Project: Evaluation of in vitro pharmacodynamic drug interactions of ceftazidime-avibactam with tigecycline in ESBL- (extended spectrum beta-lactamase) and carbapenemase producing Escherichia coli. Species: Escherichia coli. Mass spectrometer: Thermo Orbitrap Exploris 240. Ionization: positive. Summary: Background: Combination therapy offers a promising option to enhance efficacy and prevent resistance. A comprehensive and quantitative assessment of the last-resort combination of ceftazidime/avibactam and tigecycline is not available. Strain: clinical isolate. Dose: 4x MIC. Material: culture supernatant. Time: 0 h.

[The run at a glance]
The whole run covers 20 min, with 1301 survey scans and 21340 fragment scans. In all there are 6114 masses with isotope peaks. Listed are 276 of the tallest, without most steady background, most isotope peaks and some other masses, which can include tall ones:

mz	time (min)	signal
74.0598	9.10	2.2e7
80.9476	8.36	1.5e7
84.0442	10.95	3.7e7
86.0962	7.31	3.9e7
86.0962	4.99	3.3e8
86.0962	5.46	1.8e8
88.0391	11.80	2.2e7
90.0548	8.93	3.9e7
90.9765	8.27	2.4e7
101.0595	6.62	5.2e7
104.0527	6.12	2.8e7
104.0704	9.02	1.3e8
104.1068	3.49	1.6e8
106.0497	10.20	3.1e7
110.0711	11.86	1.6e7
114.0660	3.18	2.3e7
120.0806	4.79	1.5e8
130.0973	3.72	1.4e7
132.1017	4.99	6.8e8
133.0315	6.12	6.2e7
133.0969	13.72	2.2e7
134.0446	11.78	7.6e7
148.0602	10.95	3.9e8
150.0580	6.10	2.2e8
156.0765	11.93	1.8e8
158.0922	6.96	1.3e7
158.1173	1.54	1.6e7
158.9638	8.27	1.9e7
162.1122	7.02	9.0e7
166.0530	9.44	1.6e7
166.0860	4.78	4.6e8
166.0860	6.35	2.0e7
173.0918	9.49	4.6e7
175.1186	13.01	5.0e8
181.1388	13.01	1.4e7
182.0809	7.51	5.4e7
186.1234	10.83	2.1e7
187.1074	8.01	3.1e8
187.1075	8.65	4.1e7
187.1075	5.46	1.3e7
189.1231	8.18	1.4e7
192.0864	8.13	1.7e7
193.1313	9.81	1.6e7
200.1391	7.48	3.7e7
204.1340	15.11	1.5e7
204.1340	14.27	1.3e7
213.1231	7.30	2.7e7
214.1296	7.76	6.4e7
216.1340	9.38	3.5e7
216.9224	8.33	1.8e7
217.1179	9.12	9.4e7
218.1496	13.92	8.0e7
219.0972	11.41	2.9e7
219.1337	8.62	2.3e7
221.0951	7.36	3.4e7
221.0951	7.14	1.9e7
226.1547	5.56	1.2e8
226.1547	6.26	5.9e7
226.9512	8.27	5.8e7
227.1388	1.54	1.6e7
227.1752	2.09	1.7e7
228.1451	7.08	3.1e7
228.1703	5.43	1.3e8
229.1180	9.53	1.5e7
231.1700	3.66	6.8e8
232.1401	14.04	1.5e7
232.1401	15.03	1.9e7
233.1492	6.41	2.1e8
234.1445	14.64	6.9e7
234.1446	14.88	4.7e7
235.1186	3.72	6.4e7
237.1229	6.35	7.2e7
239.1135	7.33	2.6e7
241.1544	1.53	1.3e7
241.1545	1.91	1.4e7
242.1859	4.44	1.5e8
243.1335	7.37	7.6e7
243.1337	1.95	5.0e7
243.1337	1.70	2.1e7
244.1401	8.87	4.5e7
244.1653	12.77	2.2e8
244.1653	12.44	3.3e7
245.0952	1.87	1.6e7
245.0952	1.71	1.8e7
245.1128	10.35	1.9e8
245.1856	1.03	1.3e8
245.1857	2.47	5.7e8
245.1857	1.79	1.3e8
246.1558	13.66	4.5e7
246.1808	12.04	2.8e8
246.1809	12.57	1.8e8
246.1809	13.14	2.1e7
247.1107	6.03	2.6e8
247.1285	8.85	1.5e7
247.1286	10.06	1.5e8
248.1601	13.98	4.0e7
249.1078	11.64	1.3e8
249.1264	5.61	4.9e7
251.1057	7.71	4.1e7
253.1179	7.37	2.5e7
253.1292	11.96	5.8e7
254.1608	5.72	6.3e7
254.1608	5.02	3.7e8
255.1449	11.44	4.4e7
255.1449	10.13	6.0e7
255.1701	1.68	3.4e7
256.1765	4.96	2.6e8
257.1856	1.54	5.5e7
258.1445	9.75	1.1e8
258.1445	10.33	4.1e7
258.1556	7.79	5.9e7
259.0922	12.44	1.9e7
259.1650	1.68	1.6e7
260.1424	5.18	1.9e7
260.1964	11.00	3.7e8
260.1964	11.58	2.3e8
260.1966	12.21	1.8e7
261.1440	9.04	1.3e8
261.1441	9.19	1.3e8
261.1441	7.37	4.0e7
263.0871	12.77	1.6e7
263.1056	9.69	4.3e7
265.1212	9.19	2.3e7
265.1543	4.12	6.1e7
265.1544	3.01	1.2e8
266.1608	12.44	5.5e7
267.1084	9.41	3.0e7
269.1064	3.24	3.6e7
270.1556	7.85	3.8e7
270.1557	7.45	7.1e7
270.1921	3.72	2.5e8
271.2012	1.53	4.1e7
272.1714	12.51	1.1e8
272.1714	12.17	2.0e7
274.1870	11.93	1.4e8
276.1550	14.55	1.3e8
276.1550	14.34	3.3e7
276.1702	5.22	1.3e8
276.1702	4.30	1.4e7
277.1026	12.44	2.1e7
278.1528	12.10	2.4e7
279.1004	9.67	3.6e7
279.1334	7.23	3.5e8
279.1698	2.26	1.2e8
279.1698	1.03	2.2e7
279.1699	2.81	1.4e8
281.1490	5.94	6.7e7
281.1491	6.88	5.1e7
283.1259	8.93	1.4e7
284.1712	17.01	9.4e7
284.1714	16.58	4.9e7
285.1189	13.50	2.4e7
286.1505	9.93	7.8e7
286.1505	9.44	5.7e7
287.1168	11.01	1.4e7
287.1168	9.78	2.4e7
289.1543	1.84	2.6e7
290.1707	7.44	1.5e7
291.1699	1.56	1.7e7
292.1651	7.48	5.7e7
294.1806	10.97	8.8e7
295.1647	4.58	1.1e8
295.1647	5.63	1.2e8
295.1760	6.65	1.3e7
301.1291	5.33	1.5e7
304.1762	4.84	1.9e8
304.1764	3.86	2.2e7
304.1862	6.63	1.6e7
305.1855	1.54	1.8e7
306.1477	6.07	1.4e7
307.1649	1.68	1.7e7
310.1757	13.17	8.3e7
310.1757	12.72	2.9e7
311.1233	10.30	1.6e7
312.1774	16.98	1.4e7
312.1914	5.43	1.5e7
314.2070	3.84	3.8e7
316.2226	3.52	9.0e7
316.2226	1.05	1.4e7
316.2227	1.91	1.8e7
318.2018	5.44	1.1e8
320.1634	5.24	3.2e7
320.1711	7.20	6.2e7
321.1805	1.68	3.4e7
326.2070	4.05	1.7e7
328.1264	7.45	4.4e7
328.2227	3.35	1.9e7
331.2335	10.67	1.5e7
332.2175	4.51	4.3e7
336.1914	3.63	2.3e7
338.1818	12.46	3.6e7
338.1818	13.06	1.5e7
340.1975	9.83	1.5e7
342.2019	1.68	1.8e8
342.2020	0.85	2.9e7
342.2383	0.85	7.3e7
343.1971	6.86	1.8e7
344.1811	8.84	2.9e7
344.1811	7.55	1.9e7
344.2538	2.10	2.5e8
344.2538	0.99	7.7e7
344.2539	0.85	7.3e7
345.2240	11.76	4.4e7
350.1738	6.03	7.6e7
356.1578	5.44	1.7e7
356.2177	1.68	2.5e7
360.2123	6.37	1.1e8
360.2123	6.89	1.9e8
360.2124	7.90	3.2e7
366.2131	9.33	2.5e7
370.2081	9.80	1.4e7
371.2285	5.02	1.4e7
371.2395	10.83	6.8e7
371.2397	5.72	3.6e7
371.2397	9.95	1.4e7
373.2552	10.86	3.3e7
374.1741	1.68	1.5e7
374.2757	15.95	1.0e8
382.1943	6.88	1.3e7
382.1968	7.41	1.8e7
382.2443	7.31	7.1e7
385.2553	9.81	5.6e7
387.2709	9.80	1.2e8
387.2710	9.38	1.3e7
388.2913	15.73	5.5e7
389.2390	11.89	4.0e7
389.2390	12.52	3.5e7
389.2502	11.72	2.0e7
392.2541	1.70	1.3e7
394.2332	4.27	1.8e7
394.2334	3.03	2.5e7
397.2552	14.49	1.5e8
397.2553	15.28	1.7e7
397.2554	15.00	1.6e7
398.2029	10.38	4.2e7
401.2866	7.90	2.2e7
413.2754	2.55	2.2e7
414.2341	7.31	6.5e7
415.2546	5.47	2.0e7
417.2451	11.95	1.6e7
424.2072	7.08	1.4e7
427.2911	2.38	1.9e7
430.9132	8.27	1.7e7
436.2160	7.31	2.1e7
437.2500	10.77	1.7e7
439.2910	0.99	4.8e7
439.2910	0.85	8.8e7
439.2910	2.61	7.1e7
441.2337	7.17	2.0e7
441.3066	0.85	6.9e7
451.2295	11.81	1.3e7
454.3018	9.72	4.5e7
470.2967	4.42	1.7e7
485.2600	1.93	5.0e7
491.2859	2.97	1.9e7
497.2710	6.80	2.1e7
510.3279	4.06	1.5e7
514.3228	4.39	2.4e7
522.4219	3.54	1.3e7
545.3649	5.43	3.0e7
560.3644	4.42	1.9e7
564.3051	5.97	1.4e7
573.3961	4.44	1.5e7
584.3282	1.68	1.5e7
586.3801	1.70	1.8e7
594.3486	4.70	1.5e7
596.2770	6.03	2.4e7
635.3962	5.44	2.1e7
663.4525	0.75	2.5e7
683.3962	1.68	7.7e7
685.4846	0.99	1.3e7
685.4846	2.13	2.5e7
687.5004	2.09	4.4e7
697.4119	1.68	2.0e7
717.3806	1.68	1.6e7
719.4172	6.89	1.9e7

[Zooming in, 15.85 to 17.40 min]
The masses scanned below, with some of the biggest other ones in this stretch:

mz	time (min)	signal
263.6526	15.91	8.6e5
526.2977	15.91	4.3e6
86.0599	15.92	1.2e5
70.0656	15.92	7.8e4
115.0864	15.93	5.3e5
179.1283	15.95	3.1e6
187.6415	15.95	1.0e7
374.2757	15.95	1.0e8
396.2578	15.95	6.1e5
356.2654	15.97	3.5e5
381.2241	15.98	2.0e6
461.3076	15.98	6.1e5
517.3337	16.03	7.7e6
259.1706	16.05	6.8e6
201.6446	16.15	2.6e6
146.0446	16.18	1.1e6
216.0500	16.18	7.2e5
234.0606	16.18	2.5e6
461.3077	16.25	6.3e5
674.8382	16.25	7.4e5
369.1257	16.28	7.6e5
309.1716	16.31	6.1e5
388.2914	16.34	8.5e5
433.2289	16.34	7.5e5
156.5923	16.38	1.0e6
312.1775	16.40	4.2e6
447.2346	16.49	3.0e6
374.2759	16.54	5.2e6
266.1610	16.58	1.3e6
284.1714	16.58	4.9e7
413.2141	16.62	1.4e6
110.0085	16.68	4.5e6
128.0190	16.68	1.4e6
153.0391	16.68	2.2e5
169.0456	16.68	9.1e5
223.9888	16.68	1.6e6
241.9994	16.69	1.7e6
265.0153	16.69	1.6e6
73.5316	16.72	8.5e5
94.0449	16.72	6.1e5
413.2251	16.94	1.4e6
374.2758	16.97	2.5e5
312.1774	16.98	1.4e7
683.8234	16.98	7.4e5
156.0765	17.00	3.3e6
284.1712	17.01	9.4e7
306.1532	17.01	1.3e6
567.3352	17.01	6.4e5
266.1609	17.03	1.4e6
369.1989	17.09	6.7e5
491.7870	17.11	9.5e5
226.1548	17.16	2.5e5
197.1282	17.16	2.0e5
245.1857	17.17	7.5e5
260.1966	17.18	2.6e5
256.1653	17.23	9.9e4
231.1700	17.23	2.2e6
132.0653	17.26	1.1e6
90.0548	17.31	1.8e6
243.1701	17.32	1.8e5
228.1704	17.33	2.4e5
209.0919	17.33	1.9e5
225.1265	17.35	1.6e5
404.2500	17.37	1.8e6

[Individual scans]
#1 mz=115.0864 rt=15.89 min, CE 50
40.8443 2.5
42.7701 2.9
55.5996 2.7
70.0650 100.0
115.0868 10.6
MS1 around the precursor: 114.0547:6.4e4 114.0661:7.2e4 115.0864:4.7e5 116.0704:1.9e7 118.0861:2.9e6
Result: The ion is C5H11N2O+. This scan alone may not settle the call. Estimated probability 0.98.
Peak assignments:
  70.0650 = C4H8N+
  115.0868 = C5H11N2O+ (precursor)

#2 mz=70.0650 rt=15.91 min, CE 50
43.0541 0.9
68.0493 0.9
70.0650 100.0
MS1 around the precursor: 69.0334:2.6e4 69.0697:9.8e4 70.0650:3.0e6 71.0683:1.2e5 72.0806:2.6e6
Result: The ion is C4H8N+.

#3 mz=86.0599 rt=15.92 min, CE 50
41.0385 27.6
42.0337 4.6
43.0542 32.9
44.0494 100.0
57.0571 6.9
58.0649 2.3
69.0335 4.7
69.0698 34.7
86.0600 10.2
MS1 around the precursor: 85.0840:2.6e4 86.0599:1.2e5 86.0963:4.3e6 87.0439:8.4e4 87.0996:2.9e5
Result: C4H8NO+; most likely C4H7NO as [M+H]+. No structure assigned. Estimated probability 0.90. The spectrum may be mixed.
Ranked candidates for C4H7NO [M+H]+:
  pyrrolidin-3-one, O=C1CCNC1, p=0.10
  2-methylazetidin-3-one, CC1NCC1=O, p=0.03
  not listed, p=0.87
Peak assignments:
  41.0385 = C3H5+
  42.0337 = C2H4N+
  43.0542 = C3H7+
  44.0494 = C2H6N+
  69.0335 = C4H5O+
  86.0600 = C4H8NO+ (precursor)

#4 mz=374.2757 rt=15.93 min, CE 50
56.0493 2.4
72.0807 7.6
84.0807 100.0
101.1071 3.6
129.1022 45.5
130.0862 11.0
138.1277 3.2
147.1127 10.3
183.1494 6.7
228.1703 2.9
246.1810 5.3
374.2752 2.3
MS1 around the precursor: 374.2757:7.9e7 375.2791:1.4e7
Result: [M+H]+ of C17H35N5O4; a weak lead is lysylvalyllysine, CC(C)C(NC(=O)C(N)CCCCN)C(=O)NC(CCCCN)C(=O)O or something close to it. Estimated probability 0.52.
Peak assignments:
  72.0807 = C4H10N+
  84.0807 = C5H10N+
  129.1022 = C6H13N2O+
  130.0862 = C6H12NO2+
  147.1127 = C6H15N2O2+
  183.1494 = C10H19N2O+
  246.1810 = C11H24N3O3+
  374.2752 = C17H36N5O4+ (precursor)

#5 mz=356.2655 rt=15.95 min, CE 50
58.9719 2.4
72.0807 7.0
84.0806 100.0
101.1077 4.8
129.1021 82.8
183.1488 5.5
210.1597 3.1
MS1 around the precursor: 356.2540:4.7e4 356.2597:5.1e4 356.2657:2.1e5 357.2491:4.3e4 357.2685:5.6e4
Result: Ion formula probably C17H34N5O3+. Another ion of the same compound would help confirm this. Estimated probability 0.80.
Peak assignments:
  72.0807 = C4H10N+
  84.0806 = C5H10N+
  101.1077 = C5H13N2+
  129.1021 = C6H13N2O+
  183.1488 = C10H19N2O+

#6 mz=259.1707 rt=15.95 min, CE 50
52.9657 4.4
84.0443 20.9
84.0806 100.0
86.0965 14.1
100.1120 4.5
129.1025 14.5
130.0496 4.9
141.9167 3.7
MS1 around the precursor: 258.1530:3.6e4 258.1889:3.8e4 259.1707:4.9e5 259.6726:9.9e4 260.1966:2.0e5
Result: Reads as multiply charged ion. Another ion of the same compound would help confirm this. Estimated probability 0.90.

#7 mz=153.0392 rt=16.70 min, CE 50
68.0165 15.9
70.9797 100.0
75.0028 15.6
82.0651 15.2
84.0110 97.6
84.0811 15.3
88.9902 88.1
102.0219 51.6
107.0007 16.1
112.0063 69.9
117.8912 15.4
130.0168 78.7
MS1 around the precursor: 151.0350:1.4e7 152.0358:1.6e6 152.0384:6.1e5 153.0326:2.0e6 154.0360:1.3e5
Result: Low-mass fragments fit 82.0651 C5H8N+. The spectrum may be mixed.

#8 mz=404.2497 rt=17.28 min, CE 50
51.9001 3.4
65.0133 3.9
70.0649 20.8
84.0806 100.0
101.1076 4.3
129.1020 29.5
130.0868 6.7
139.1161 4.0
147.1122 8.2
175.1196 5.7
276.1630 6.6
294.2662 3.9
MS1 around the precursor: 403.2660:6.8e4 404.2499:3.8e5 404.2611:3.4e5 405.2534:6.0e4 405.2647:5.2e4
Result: [M+H]+ of C17H33N5O6; a weak lead is lysylglutamyllysine, NCCCCC(N)C(=O)NC(CCC(=O)O)C(=O)NC(CCCCN)C(=O)O or something close to it. Estimated probability 0.64. Likely class: Polypeptides.
Peak assignments:
  70.0649 = C4H8N+
  84.0806 = C5H10N+
  101.1076 = C5H13N2+
  129.1020 = C6H13N2O+
  130.0868 = C6H12NO2+
  147.1122 = C6H15N2O2+
  175.1196 = C6H15N4O2+

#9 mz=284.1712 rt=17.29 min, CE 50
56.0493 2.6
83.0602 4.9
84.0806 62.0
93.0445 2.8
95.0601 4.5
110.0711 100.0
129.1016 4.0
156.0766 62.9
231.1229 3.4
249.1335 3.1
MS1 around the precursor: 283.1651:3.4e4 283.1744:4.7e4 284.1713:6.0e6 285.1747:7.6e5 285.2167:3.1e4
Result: Likely lysylhistidine, NCCCCC(N)C(=O)NC(Cc1cnc[nH]1)C(=O)O or a close isomer (C12H21N5O3, [M+H]+). Estimated probability 0.72. Likely class: Carboxylic acids and derivatives.
Peak assignments:
  83.0602 = C4H7N2+
  84.0806 = C5H10N+
  95.0601 = C5H7N2+
  110.0711 = C5H8N3+
  129.1016 = C6H13N2O+
  156.0766 = C6H10N3O2+

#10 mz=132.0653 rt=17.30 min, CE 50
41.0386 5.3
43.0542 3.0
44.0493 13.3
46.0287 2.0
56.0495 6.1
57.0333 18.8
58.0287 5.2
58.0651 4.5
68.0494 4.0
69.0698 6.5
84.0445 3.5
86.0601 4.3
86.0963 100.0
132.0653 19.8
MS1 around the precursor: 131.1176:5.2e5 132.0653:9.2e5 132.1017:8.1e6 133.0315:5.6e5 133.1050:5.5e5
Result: The ion is C5H10NO3+. Some main peaks are unassigned, so the spectrum may be mixed. The spectrum may be mixed.

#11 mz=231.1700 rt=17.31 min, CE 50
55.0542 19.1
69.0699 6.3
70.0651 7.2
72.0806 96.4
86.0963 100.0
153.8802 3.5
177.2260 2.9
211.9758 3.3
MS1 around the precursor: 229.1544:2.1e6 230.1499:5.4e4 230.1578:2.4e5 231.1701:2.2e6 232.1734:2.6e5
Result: [M+H]+ of C11H22N2O3; a weak lead is ValylIsoleucine, CCC(C)C(NC(=O)C(N)C(C)C)C(=O)O or something close to it. Estimated probability 0.55. Likely class: Carboxylic acids and derivatives.
Peak assignments:
  55.0542 = C4H7+
  69.0699 = C5H9+
  70.0651 = C4H8N+
  72.0806 = C4H10N+
  86.0963 = C5H12N+

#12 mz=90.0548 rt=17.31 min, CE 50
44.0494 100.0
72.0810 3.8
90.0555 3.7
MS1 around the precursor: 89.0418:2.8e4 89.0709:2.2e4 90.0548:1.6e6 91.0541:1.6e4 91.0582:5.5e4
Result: Tentatively Alanine, CC(N)C(=O)O (C3H7NO2, [M+H]+). Estimated probability 0.51.
Ranked candidates for C3H7NO2 [M+H]+:
  Alanine, CC(N)C(=O)O, p=0.51
  Sarcosine, CNCC(=O)O, p=0.13
  not listed, p=0.36
Peak assignments:
  44.0494 = C2H6N+
  90.0555 = C3H8NO2+ (precursor)

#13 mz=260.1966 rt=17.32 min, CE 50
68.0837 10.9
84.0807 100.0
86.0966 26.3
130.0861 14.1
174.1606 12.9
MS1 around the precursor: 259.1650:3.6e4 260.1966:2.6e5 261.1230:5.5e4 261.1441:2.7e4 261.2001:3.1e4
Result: C12H26N3O3+; most likely C12H25N3O3 as [M+H]+. No structure assigned. Estimated probability 0.87.
Ranked candidates for C12H25N3O3 [M+H]+:
  H-Lys-Leu-OH, CC(C)CC(NC(=O)C(N)CCCCN)C(=O)O, p=0.16
  leucyllysine, CC(C)CC(N)C(=O)NC(CCCCN)C(=O)O, p=0.03
  not listed, p=0.81
Peak assignments:
  84.0807 = C5H10N+
  86.0966 = C5H12N+
  130.0861 = C6H12NO2+
  174.1606 = C8H20N3O+

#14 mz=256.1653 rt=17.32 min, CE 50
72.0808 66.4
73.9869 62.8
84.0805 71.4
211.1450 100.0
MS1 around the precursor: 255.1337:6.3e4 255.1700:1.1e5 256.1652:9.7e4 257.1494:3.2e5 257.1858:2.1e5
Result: C12H22N3O3+; most likely C12H21N3O3 as [M+H]+. No structure assigned. Estimated probability 0.70. Likely class: Carboxylic acids and derivatives.
Peak assignments:
  72.0808 = C4H10N+
  73.9869 = CNO3+
  84.0805 = C5H10N+

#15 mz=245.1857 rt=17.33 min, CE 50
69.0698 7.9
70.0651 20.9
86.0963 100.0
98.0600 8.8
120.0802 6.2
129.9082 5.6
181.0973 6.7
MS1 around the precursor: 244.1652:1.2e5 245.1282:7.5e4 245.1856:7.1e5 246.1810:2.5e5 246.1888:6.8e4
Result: [M+H]+ of C12H24N2O3; a weak lead is H-Leu-Ile-OH, CCC(C)C(NC(=O)C(N)CC(C)C)C(=O)O or something close to it. Estimated probability 0.57.
Peak assignments:
  69.0698 = C5H9+
  70.0651 = C4H8N+
  86.0963 = C5H12N+
  98.0600 = C5H8NO+
  120.0802 = C8H10N+

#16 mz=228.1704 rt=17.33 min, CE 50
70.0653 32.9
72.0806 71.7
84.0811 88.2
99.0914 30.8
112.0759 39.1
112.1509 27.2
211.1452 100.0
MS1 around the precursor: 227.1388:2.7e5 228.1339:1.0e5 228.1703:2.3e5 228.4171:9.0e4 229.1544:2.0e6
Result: The ion is C11H22N3O2+. Estimated probability 0.97. The spectrum may be mixed.
Peak assignments:
  70.0653 = C4H8N+
  72.0806 = C4H10N+
  84.0811 = C5H10N+
  99.0914 = C5H11N2+
  112.0759 = C6H10NO+

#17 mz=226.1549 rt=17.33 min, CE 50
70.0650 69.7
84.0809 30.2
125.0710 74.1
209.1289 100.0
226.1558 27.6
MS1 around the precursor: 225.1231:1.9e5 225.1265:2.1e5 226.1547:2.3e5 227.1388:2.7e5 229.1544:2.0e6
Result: C11H20N3O2+; most likely C11H19N3O2 as [M+H]+. No structure assigned. Estimated probability 0.82.
Peak assignments:
  70.0650 = C4H8N+
  84.0809 = C5H10N+
  125.0710 = C6H9N2O+
  209.1289 = C11H17N2O2+
  226.1558 = C11H20N3O2+ (precursor)

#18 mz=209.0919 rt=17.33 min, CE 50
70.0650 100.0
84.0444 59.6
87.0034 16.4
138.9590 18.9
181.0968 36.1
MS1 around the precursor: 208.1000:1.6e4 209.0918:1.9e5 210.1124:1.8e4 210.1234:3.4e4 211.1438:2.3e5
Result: C10H13N2O3+; most likely C10H12N2O3 as [M+H]+. No structure assigned. Estimated probability 0.71. Likely class: Carboxylic acids and derivatives.
Ranked candidates for C10H14N2O4 [M+H-H2O]+:
  PyroGlu-Pro, O=C1CCC(C(=O)N2CCCC2C(=O)O)N1, p=0.15
  not listed, p=0.85
Peak assignments:
  70.0650 = C4H8N+
  84.0444 = C4H6NO+
  181.0968 = C9H13N2O2+

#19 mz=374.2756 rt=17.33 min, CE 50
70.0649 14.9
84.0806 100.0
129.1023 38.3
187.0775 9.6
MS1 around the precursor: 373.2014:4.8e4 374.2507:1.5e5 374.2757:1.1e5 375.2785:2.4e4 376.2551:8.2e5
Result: C17H36N5O4+; most likely C17H35N5O4 as [M+H]+. No structure assigned. Estimated probability 0.87. The spectrum may be mixed.
Ranked candidates for C17H35N5O4 [M+H]+:
  Lys-Lys-Val, CC(C)C(NC(=O)C(CCCCN)NC(=O)C(N)CCCCN)C(=O)O, p=0.21
  lysylvalyllysine, CC(C)C(NC(=O)C(N)CCCCN)C(=O)NC(CCCCN)C(=O)O, p=0.09
  not listed, p=0.70
Peak assignments:
  70.0649 = C4H8N+
  84.0806 = C5H10N+
  129.1023 = C6H13N2O+

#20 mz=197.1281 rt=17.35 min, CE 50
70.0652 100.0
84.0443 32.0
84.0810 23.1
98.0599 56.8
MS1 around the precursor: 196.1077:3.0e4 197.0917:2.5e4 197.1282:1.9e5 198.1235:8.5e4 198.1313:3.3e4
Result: C10H17N2O2+; most likely C10H16N2O2 as [M+H]+. No structure assigned. Estimated probability 0.73.
Peak assignments:
  70.0652 = C4H8N+
  84.0443 = C4H6NO+
  84.0810 = C5H10N+
  98.0599 = C5H8NO+

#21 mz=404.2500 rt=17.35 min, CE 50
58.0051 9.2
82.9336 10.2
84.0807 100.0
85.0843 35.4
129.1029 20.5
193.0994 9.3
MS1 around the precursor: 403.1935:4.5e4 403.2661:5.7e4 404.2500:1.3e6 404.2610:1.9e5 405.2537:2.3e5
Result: [M+H]+ of C17H33N5O6; a weak lead is lysylglutamyllysine, NCCCCC(N)C(=O)NC(CCC(=O)O)C(=O)NC(CCCCN)C(=O)O or something close to it. Estimated probability 0.60. Likely class: Polypeptides. This scan alone may not settle the call.
Peak assignments:
  84.0807 = C5H10N+
  129.1029 = C6H13N2O+

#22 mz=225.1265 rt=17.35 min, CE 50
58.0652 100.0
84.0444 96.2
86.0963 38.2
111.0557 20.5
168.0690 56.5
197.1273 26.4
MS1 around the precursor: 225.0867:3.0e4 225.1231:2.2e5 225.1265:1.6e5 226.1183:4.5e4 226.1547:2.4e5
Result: The ion is C8H21N2O3S+. This scan alone may not settle the call. Estimated probability 0.98. The spectrum may be mixed.
Peak assignments:
  58.0652 = C3H8N+
  84.0444 = C4H6NO+
  86.0963 = C5H12N+
  111.0557 = C5H7N2O+
  168.0690 = C5H14NO3S+

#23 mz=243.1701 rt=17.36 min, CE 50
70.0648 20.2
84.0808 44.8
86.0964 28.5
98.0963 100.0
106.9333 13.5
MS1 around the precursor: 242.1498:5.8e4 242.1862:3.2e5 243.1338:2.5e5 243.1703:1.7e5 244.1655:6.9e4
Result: C12H23N2O3+; most likely C12H22N2O3 as [M+H]+. No structure assigned. Estimated probability 0.85. The spectrum may be mixed.
Peak assignments:
  70.0648 = C4H8N+
  84.0808 = C5H10N+
  86.0964 = C5H12N+
  98.0963 = C6H12N+

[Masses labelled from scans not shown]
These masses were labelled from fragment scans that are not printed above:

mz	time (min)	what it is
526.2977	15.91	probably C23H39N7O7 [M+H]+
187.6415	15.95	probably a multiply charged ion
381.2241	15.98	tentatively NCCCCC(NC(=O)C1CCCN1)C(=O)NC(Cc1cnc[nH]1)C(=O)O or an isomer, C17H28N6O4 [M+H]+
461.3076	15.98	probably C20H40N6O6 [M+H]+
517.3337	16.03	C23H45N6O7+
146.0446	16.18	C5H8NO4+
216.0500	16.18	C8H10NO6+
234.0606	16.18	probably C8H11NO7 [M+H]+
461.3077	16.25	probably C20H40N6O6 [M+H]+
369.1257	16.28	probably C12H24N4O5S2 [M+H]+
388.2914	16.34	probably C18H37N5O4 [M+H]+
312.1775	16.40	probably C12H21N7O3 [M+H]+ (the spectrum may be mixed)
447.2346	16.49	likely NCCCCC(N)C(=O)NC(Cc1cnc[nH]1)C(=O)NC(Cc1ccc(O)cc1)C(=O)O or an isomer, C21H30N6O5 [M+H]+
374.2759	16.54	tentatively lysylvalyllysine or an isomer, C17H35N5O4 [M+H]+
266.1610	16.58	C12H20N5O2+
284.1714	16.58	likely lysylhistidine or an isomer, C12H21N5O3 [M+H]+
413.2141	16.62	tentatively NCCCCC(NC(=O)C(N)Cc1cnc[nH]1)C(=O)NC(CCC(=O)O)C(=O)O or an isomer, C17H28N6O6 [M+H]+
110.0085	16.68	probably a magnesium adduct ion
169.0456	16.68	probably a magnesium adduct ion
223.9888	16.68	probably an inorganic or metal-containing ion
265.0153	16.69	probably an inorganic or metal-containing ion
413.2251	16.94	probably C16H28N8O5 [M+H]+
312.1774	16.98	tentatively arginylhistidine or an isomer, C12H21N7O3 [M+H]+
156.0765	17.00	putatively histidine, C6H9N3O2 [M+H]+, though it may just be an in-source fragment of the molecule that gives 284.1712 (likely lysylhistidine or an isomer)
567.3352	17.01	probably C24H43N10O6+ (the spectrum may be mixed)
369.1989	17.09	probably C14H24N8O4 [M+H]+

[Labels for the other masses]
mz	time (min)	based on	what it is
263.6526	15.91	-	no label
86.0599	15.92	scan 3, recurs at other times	probably C4H7NO [M+H]+ (the spectrum may be mixed) (perhaps background, or a peak's tail)
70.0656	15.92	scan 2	probably C4H8N+
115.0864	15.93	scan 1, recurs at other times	probably C5H11N2O+ (perhaps background, or a peak's tail)
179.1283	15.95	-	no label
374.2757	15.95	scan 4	tentatively lysylvalyllysine or an isomer, C17H35N5O4 [M+H]+
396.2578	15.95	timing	probably [M+Na]+ of the molecule that gives 374.2757 (tentatively lysylvalyllysine or an isomer)
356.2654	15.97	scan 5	tentatively C17H34N5O3+
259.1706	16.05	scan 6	probably a multiply charged ion
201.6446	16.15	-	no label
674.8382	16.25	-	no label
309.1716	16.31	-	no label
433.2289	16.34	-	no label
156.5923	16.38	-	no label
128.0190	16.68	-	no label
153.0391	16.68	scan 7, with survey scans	probably an isotope peak of 151.0350
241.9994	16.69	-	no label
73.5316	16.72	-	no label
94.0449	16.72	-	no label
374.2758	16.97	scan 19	probably C17H35N5O4 [M+H]+ (the spectrum may be mixed)
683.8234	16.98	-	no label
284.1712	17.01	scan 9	likely lysylhistidine or an isomer, C12H21N5O3 [M+H]+
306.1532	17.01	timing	probably [M+Na]+ of the molecule that gives 284.1712 (likely lysylhistidine or an isomer)
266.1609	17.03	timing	probably [M+H-H2O]+ of the molecule that gives 284.1712 (likely lysylhistidine or an isomer)
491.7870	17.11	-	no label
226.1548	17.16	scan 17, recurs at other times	probably C11H19N3O2 [M+H]+ (perhaps background, or a peak's tail)
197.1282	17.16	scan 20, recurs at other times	probably C10H16N2O2 [M+H]+ (perhaps background, or a peak's tail)
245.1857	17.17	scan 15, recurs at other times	tentatively H-Leu-Ile-OH or an isomer, C12H24N2O3 [M+H]+ (perhaps background, or a peak's tail)
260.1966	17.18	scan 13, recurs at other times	probably C12H25N3O3 [M+H]+ (perhaps background, or a peak's tail)
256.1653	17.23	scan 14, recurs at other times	probably C12H21N3O3 [M+H]+ (perhaps background, or a peak's tail)
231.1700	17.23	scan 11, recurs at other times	tentatively ValylIsoleucine or an isomer, C11H22N2O3 [M+H]+ (perhaps background, or a peak's tail)
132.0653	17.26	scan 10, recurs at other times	probably C5H10NO3+ (the spectrum may be mixed) (perhaps background, or a peak's tail)
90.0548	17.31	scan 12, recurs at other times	tentatively Alanine, C3H7NO2 [M+H]+ (perhaps background, or a peak's tail)
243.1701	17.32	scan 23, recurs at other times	probably C12H22N2O3 [M+H]+ (the spectrum may be mixed) (perhaps background, or a peak's tail)
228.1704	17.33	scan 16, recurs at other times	C11H22N3O2+ (the spectrum may be mixed) (perhaps background, or a peak's tail)
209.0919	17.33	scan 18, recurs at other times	probably C10H12N2O3 [M+H]+ (perhaps background, or a peak's tail)
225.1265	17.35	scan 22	probably C8H21N2O3S+ (the spectrum may be mixed)
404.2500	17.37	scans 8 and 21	tentatively lysylglutamyllysine or an isomer, C17H33N5O6 [M+H]+

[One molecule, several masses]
- At 15.95 min, 2 masses probably come from one molecule, tentatively lysylvalyllysine or an isomer (C17H35N5O4): 374.2757 [M+H]+ and 396.2578 [M+Na]+.
- At 17.01 min, 3 masses probably come from one molecule, likely lysylhistidine or an isomer (C12H21N5O3): 284.1712 [M+H]+, 306.1532 [M+Na]+ and 266.1609 [M+H-H2O]+.